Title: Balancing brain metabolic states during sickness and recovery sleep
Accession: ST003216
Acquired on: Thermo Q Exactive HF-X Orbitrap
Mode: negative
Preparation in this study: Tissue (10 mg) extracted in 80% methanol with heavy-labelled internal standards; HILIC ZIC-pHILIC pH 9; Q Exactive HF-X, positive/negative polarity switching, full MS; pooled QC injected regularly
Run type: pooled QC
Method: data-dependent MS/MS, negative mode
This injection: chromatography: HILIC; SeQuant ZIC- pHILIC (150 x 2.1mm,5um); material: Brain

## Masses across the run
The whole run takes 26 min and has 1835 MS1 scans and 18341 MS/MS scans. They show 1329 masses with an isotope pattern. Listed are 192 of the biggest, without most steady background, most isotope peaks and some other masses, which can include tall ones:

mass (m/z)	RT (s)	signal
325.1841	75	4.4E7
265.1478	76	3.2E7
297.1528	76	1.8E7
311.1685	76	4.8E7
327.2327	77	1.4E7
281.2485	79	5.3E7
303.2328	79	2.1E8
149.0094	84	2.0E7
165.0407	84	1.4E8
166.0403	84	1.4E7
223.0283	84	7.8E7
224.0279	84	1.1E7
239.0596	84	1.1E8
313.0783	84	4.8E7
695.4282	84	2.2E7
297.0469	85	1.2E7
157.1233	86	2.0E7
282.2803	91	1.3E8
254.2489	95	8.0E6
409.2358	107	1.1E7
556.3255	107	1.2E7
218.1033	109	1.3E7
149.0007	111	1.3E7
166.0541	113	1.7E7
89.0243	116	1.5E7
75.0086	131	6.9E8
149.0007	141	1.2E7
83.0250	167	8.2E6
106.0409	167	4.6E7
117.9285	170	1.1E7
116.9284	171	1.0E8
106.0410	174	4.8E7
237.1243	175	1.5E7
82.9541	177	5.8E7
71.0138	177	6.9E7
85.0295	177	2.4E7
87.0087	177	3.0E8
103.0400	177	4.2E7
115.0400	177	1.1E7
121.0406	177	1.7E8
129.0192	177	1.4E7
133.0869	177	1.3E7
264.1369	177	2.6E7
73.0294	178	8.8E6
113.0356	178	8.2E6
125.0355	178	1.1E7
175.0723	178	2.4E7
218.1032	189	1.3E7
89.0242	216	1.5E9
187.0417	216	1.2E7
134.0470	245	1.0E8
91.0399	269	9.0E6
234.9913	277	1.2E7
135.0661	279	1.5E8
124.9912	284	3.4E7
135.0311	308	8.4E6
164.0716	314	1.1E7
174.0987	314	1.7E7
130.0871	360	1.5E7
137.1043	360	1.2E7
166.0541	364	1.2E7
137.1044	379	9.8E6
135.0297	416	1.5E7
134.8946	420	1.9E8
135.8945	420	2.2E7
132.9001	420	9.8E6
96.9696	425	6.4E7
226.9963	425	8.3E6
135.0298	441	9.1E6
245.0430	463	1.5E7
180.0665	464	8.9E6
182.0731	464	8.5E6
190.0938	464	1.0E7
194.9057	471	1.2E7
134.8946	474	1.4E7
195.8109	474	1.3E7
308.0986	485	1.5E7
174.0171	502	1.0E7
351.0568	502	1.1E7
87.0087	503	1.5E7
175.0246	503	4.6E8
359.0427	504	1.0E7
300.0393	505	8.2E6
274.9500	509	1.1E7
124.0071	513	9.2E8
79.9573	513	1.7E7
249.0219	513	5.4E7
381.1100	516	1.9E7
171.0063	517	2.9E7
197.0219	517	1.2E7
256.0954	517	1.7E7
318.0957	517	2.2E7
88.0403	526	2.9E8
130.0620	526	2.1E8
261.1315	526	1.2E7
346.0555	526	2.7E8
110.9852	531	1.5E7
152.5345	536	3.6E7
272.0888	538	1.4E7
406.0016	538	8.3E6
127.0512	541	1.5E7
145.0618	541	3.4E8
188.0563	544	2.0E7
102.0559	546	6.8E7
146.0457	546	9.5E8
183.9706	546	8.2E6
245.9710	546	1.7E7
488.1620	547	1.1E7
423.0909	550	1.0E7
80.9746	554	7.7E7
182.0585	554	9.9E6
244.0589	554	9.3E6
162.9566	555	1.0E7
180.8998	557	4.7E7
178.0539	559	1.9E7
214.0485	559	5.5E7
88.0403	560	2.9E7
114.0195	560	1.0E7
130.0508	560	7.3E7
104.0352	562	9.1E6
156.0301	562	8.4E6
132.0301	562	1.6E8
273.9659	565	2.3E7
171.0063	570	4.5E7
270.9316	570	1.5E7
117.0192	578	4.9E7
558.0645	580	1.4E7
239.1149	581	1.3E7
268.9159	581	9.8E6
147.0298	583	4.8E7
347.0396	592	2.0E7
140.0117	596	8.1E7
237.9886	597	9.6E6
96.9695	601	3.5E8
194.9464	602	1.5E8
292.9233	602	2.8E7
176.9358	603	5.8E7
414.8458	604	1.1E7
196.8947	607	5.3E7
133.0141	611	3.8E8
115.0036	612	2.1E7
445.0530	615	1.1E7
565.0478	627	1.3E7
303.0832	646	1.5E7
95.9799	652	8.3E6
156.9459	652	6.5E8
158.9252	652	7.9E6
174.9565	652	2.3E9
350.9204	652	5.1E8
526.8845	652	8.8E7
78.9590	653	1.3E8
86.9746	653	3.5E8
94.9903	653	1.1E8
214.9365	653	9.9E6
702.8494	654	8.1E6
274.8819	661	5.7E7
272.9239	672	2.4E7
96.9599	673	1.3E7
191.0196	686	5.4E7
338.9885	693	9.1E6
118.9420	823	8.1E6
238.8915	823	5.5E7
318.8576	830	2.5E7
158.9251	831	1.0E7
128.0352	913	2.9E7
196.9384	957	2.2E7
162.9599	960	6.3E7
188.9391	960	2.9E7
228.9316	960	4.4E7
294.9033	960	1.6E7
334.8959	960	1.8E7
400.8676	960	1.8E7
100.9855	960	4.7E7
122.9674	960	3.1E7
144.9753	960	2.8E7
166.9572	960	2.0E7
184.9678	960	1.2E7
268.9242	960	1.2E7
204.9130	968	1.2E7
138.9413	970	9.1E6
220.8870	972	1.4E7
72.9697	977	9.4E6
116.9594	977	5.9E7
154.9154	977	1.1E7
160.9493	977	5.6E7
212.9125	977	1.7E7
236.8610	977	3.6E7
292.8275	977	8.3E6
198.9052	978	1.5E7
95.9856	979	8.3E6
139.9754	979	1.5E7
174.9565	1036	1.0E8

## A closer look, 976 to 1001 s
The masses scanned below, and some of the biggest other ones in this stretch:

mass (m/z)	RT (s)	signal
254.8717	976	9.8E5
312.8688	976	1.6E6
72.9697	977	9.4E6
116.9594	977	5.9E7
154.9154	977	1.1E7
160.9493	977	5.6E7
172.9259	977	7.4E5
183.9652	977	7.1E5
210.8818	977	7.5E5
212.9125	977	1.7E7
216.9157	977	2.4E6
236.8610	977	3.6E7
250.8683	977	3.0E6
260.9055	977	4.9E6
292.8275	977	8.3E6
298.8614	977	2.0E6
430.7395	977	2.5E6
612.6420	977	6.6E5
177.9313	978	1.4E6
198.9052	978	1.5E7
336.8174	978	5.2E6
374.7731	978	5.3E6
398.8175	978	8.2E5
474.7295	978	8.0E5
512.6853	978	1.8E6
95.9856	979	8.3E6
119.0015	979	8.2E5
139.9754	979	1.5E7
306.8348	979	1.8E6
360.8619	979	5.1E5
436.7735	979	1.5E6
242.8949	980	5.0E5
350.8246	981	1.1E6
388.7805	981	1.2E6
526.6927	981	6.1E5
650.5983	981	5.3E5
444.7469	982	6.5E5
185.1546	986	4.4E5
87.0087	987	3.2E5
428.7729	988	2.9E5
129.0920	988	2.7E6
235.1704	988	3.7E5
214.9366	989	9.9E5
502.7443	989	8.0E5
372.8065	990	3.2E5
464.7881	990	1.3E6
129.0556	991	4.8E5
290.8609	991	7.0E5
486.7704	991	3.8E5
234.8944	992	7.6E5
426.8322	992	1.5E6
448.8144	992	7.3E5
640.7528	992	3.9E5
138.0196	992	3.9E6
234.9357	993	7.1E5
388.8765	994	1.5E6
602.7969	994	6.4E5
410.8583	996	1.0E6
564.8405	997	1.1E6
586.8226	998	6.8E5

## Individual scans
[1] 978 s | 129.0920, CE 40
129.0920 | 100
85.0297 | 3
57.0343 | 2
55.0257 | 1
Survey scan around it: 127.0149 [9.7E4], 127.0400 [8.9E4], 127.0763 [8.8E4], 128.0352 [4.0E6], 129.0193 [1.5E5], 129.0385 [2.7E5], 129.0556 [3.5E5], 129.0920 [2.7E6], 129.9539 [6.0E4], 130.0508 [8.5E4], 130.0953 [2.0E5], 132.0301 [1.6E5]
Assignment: Ion C7H13O2-, likely [M-H]- of C7H14O2; structure open.
Assigned peaks:
  129.0920 precursor
  85.0297 C4H5O2- (loss of C3H8)
  57.0343 C3H5O- (loss of C4H8O)
Candidates for C7H14O2 [M-H]-, with the chance of each:
  2,2,4-trimethylcyclobutane-1,1-diol, CC1CC(C)(C)C1(O)O (8%)
  4-methylhex-5-ene-2,4-diol, C=CC(C)(O)CC(C)O (4%)
  none of these (88%)

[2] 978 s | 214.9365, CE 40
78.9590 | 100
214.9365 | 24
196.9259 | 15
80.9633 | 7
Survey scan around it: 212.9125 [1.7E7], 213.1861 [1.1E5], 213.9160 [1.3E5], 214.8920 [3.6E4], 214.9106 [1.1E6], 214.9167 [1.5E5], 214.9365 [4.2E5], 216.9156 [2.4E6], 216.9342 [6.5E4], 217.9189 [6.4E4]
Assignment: Reads as inorganic or metal-containing ion. The spectrum may be mixed.

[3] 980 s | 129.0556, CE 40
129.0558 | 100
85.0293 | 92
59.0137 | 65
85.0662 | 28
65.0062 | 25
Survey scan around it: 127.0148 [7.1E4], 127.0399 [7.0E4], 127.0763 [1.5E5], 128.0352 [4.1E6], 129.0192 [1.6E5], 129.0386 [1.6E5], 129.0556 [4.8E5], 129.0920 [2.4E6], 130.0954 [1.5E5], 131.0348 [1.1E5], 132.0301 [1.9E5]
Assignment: Composition C6H9O3-; not identified further.
Assigned peaks:
  129.0558 precursor
  85.0662 C5H9O- (loss of CO2)
  85.0293 C4H5O2- (loss of C2H4O)
  59.0137 C2H3O2- (loss of C4H6O)

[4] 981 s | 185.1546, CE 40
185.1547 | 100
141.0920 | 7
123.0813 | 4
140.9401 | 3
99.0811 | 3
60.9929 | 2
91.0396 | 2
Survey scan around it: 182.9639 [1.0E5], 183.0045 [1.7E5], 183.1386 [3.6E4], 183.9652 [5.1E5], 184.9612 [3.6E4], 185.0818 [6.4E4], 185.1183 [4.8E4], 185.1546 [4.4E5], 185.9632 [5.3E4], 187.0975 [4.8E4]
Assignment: Ion C11H21O2-, likely [M-H]- of C11H22O2; structure open.
Assigned peaks:
  185.1547 precursor
  141.0920 C8H13O2- (loss of C3H8)
  123.0813 C8H11O-
  99.0811 C6H11O- (loss of C5H10O)

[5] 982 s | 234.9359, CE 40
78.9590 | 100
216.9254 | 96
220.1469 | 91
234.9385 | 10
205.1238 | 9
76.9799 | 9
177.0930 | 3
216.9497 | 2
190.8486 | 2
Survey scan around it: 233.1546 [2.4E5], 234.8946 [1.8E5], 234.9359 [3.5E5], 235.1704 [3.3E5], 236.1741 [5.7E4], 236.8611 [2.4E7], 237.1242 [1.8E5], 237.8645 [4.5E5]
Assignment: Reads as inorganic or metal-containing ion. The spectrum may be mixed.

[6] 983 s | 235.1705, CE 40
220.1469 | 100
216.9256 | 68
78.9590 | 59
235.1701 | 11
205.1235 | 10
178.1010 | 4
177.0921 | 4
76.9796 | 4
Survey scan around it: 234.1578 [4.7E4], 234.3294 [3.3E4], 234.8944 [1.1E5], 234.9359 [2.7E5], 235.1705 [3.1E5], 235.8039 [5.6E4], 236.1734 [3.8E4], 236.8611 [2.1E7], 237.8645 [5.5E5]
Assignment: Ion C15H23O2-, likely [M-H]- of C15H24O2; structure open. Much of the strong signal is not assigned to this ion. The spectrum may be mixed.

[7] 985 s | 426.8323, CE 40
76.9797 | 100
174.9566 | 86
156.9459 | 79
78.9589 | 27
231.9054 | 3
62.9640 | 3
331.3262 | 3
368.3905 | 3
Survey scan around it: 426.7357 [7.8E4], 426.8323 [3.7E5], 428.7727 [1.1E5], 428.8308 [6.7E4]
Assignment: Reads as inorganic or metal-containing ion.

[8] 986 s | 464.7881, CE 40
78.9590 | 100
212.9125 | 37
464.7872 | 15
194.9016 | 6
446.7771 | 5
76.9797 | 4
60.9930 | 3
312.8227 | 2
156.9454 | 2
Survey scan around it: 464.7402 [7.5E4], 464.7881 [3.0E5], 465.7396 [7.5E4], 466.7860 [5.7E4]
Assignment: Reads as inorganic or metal-containing ion.

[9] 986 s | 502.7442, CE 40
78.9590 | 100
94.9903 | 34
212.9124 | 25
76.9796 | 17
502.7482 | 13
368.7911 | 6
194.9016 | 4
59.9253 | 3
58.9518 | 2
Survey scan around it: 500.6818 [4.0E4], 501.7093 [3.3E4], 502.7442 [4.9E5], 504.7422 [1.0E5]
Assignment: Reads as inorganic or metal-containing ion.

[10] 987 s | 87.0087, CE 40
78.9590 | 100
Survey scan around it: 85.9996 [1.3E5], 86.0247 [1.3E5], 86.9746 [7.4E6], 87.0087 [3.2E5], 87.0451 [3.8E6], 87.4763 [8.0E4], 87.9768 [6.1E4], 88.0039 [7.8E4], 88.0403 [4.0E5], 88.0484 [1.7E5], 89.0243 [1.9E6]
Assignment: Tentative composition C3H3O3-. Much of the strong signal is not assigned to this ion. The spectrum may be mixed.

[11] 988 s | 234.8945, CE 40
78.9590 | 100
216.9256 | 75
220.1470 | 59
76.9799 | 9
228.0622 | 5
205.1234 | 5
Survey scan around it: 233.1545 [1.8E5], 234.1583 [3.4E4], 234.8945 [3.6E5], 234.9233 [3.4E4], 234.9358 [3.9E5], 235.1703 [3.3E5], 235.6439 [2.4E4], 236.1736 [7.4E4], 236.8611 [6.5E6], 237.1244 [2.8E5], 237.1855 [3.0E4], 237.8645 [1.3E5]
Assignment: Reads as inorganic or metal-containing ion. The spectrum may be mixed.

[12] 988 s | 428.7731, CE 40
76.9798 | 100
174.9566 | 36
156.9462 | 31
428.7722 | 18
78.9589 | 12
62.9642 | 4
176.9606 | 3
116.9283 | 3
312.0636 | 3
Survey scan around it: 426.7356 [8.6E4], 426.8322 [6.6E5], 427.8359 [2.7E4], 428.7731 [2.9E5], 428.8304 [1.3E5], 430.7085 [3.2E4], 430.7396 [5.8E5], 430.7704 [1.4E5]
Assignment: Reads as inorganic or metal-containing ion.

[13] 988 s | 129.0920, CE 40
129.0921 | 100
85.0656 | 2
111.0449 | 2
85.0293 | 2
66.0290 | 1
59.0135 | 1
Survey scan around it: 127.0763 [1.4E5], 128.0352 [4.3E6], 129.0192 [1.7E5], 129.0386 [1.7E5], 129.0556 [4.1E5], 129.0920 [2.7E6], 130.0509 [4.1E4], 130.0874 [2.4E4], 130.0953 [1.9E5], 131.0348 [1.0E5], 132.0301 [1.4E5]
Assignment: Ion C7H13O2-, likely [M-H]- of C7H14O2; structure open.
Assigned peaks:
  129.0921 precursor
  85.0656 C5H9O- (loss of C2H4O)
  85.0293 C4H5O2- (loss of C3H8)
  59.0135 C2H3O2- (loss of C5H10)
Candidates for C7H14O2 [M-H]-, with the chance of each:
  CCC(C)CCC(=O)O (38%)
  4,4-dimethyl valeric acid, CC(C)(C)CCC(=O)O (10%)
  CCCC(C)CC(=O)O (8%)
  none of these (44%)

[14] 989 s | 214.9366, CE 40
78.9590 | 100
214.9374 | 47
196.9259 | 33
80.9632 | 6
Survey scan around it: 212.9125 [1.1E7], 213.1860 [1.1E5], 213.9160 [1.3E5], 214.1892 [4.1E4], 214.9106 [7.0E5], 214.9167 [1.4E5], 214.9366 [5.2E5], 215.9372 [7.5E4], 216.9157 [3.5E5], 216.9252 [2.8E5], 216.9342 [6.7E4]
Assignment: Reads as inorganic or metal-containing ion. The spectrum may be mixed.

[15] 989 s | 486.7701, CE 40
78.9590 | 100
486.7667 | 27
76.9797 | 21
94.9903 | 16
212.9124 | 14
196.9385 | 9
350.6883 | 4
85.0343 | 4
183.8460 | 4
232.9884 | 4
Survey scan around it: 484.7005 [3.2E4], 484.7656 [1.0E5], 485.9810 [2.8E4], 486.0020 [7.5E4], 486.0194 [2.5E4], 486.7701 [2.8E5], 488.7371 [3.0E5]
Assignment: Reads as inorganic or metal-containing ion.

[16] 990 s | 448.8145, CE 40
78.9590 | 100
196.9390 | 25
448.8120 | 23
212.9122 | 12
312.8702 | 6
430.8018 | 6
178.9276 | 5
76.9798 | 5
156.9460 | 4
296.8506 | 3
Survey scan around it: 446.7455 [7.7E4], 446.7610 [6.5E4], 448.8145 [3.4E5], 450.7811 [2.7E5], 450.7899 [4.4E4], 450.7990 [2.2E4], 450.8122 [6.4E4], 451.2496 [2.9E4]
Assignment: Reads as inorganic or metal-containing ion.

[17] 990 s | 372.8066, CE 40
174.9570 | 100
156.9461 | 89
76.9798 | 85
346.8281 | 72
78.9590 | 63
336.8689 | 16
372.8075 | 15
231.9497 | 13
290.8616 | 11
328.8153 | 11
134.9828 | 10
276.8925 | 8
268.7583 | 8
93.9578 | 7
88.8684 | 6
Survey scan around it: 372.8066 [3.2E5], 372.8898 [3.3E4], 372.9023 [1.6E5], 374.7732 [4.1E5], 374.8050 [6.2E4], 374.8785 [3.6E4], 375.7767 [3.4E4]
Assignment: Reads as inorganic or metal-containing ion.

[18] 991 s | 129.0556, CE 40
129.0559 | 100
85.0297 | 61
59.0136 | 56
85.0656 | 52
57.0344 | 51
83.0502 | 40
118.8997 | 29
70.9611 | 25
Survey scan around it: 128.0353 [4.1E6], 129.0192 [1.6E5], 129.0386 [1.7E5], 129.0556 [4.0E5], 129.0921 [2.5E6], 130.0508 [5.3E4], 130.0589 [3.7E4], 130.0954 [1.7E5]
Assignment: Composition C6H9O3-; not identified further.
Assigned peaks:
  129.0559 precursor
  85.0656 C5H9O- (loss of CO2)
  85.0297 C4H5O2- (loss of C2H4O)
  83.0502 C5H7O- (loss of CH2O2)
  59.0136 C2H3O2- (loss of C4H6O)
  57.0344 C3H5O- (loss of C3H4O2)

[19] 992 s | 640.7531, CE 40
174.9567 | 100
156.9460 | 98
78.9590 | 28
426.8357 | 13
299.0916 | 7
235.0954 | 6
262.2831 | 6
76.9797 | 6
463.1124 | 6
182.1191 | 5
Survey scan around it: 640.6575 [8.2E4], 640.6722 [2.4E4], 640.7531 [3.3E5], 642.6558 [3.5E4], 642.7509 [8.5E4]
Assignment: Reads as inorganic or metal-containing ion.

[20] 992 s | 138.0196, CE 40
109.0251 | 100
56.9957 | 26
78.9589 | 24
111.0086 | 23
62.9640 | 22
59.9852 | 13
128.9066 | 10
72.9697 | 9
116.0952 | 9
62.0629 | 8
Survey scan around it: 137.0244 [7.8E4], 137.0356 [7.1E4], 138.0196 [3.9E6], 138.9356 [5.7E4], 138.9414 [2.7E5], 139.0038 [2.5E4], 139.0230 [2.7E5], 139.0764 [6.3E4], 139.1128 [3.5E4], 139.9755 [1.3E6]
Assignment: Ion C6H4NO3-, likely [M-H]- of C6H5NO3; structure open. Much of the strong signal is not assigned to this ion.

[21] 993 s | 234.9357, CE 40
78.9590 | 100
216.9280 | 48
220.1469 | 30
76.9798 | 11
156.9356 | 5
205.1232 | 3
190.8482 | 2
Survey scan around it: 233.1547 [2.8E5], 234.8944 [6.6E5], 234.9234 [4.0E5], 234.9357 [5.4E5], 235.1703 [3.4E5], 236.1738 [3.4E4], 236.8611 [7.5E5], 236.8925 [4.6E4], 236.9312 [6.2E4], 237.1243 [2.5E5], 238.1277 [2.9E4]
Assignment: Reads as inorganic or metal-containing ion. The spectrum may be mixed.

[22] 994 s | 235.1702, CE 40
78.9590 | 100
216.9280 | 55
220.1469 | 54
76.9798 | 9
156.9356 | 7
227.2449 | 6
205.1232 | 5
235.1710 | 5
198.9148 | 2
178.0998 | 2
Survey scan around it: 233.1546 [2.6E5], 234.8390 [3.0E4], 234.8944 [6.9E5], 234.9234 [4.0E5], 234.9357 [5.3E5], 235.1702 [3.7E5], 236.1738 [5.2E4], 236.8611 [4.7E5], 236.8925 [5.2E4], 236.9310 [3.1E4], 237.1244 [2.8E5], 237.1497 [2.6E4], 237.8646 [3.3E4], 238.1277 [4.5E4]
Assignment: Ion C15H23O2-, likely [M-H]- of C15H24O2; structure open. Much of the strong signal is not assigned to this ion. The spectrum may be mixed.

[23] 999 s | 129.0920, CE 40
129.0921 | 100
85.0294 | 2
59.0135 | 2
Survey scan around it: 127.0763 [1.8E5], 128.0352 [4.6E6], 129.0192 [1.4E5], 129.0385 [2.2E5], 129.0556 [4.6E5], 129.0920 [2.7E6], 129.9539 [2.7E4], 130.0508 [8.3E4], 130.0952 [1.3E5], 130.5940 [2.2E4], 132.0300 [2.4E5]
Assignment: Ion C7H13O2-, likely [M-H]- of C7H14O2; structure open.
Assigned peaks:
  129.0921 precursor
  85.0294 C4H5O2- (loss of C3H8)
  59.0135 C2H3O2- (loss of C5H10)

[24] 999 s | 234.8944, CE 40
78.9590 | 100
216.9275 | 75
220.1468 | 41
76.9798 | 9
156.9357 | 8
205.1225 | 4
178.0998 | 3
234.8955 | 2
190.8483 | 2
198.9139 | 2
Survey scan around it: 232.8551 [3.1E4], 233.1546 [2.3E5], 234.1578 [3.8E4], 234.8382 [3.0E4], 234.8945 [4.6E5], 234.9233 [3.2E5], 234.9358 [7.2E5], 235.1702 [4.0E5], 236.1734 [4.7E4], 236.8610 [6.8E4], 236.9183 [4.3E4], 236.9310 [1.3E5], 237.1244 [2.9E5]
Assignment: Reads as inorganic or metal-containing ion. The spectrum may be mixed.

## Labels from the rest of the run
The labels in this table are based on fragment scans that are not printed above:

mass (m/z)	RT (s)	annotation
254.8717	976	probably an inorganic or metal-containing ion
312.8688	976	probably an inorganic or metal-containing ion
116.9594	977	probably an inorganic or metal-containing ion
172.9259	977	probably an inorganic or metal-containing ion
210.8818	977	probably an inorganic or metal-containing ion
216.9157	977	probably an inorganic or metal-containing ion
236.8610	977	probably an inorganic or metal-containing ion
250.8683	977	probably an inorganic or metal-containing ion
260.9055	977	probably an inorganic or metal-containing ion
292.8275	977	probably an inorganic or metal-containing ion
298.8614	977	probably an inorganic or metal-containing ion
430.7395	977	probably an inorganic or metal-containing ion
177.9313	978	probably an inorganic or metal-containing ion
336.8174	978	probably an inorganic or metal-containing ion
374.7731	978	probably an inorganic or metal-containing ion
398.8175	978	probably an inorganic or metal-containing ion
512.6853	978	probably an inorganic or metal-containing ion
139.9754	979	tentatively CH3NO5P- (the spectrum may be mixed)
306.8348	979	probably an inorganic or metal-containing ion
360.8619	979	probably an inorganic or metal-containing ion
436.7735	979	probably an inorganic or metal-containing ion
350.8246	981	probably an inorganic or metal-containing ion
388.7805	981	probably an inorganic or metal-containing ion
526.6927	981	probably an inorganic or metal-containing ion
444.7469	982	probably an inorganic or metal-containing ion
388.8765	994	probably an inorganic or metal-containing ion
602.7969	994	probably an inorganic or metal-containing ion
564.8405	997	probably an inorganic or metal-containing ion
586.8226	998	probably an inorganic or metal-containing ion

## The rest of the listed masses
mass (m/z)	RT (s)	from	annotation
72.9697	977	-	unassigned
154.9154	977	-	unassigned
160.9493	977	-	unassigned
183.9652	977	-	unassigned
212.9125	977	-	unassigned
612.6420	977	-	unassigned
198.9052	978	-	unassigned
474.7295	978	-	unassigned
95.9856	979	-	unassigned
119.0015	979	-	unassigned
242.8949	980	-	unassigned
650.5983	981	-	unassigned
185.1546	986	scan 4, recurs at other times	probably C11H22O2 [M-H]- (perhaps background, or a peak's tail)
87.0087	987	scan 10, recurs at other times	tentatively C3H3O3- (the spectrum may be mixed) (perhaps background, or a peak's tail)
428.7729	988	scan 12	probably an inorganic or metal-containing ion
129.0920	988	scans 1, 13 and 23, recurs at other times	probably C7H14O2 [M-H]- (perhaps background, or a peak's tail)
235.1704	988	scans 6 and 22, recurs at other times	probably C15H24O2 [M-H]- (the spectrum may be mixed) (perhaps background, or a peak's tail)
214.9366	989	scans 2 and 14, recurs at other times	probably an inorganic or metal-containing ion (perhaps background, or a peak's tail)
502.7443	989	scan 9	probably an inorganic or metal-containing ion
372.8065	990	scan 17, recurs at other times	probably an inorganic or metal-containing ion (perhaps background, or a peak's tail)
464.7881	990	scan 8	probably an inorganic or metal-containing ion
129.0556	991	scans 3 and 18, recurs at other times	C6H9O3- (perhaps background, or a peak's tail)
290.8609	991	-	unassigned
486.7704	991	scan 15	probably an inorganic or metal-containing ion
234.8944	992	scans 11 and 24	probably an inorganic or metal-containing ion
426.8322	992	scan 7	probably an inorganic or metal-containing ion
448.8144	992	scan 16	probably an inorganic or metal-containing ion
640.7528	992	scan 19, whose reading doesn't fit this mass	unassigned
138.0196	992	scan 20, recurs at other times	probably C6H5NO3 [M-H]- (the spectrum may be mixed) (perhaps background, or a peak's tail)
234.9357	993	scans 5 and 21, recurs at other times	probably an inorganic or metal-containing ion (perhaps background, or a peak's tail)
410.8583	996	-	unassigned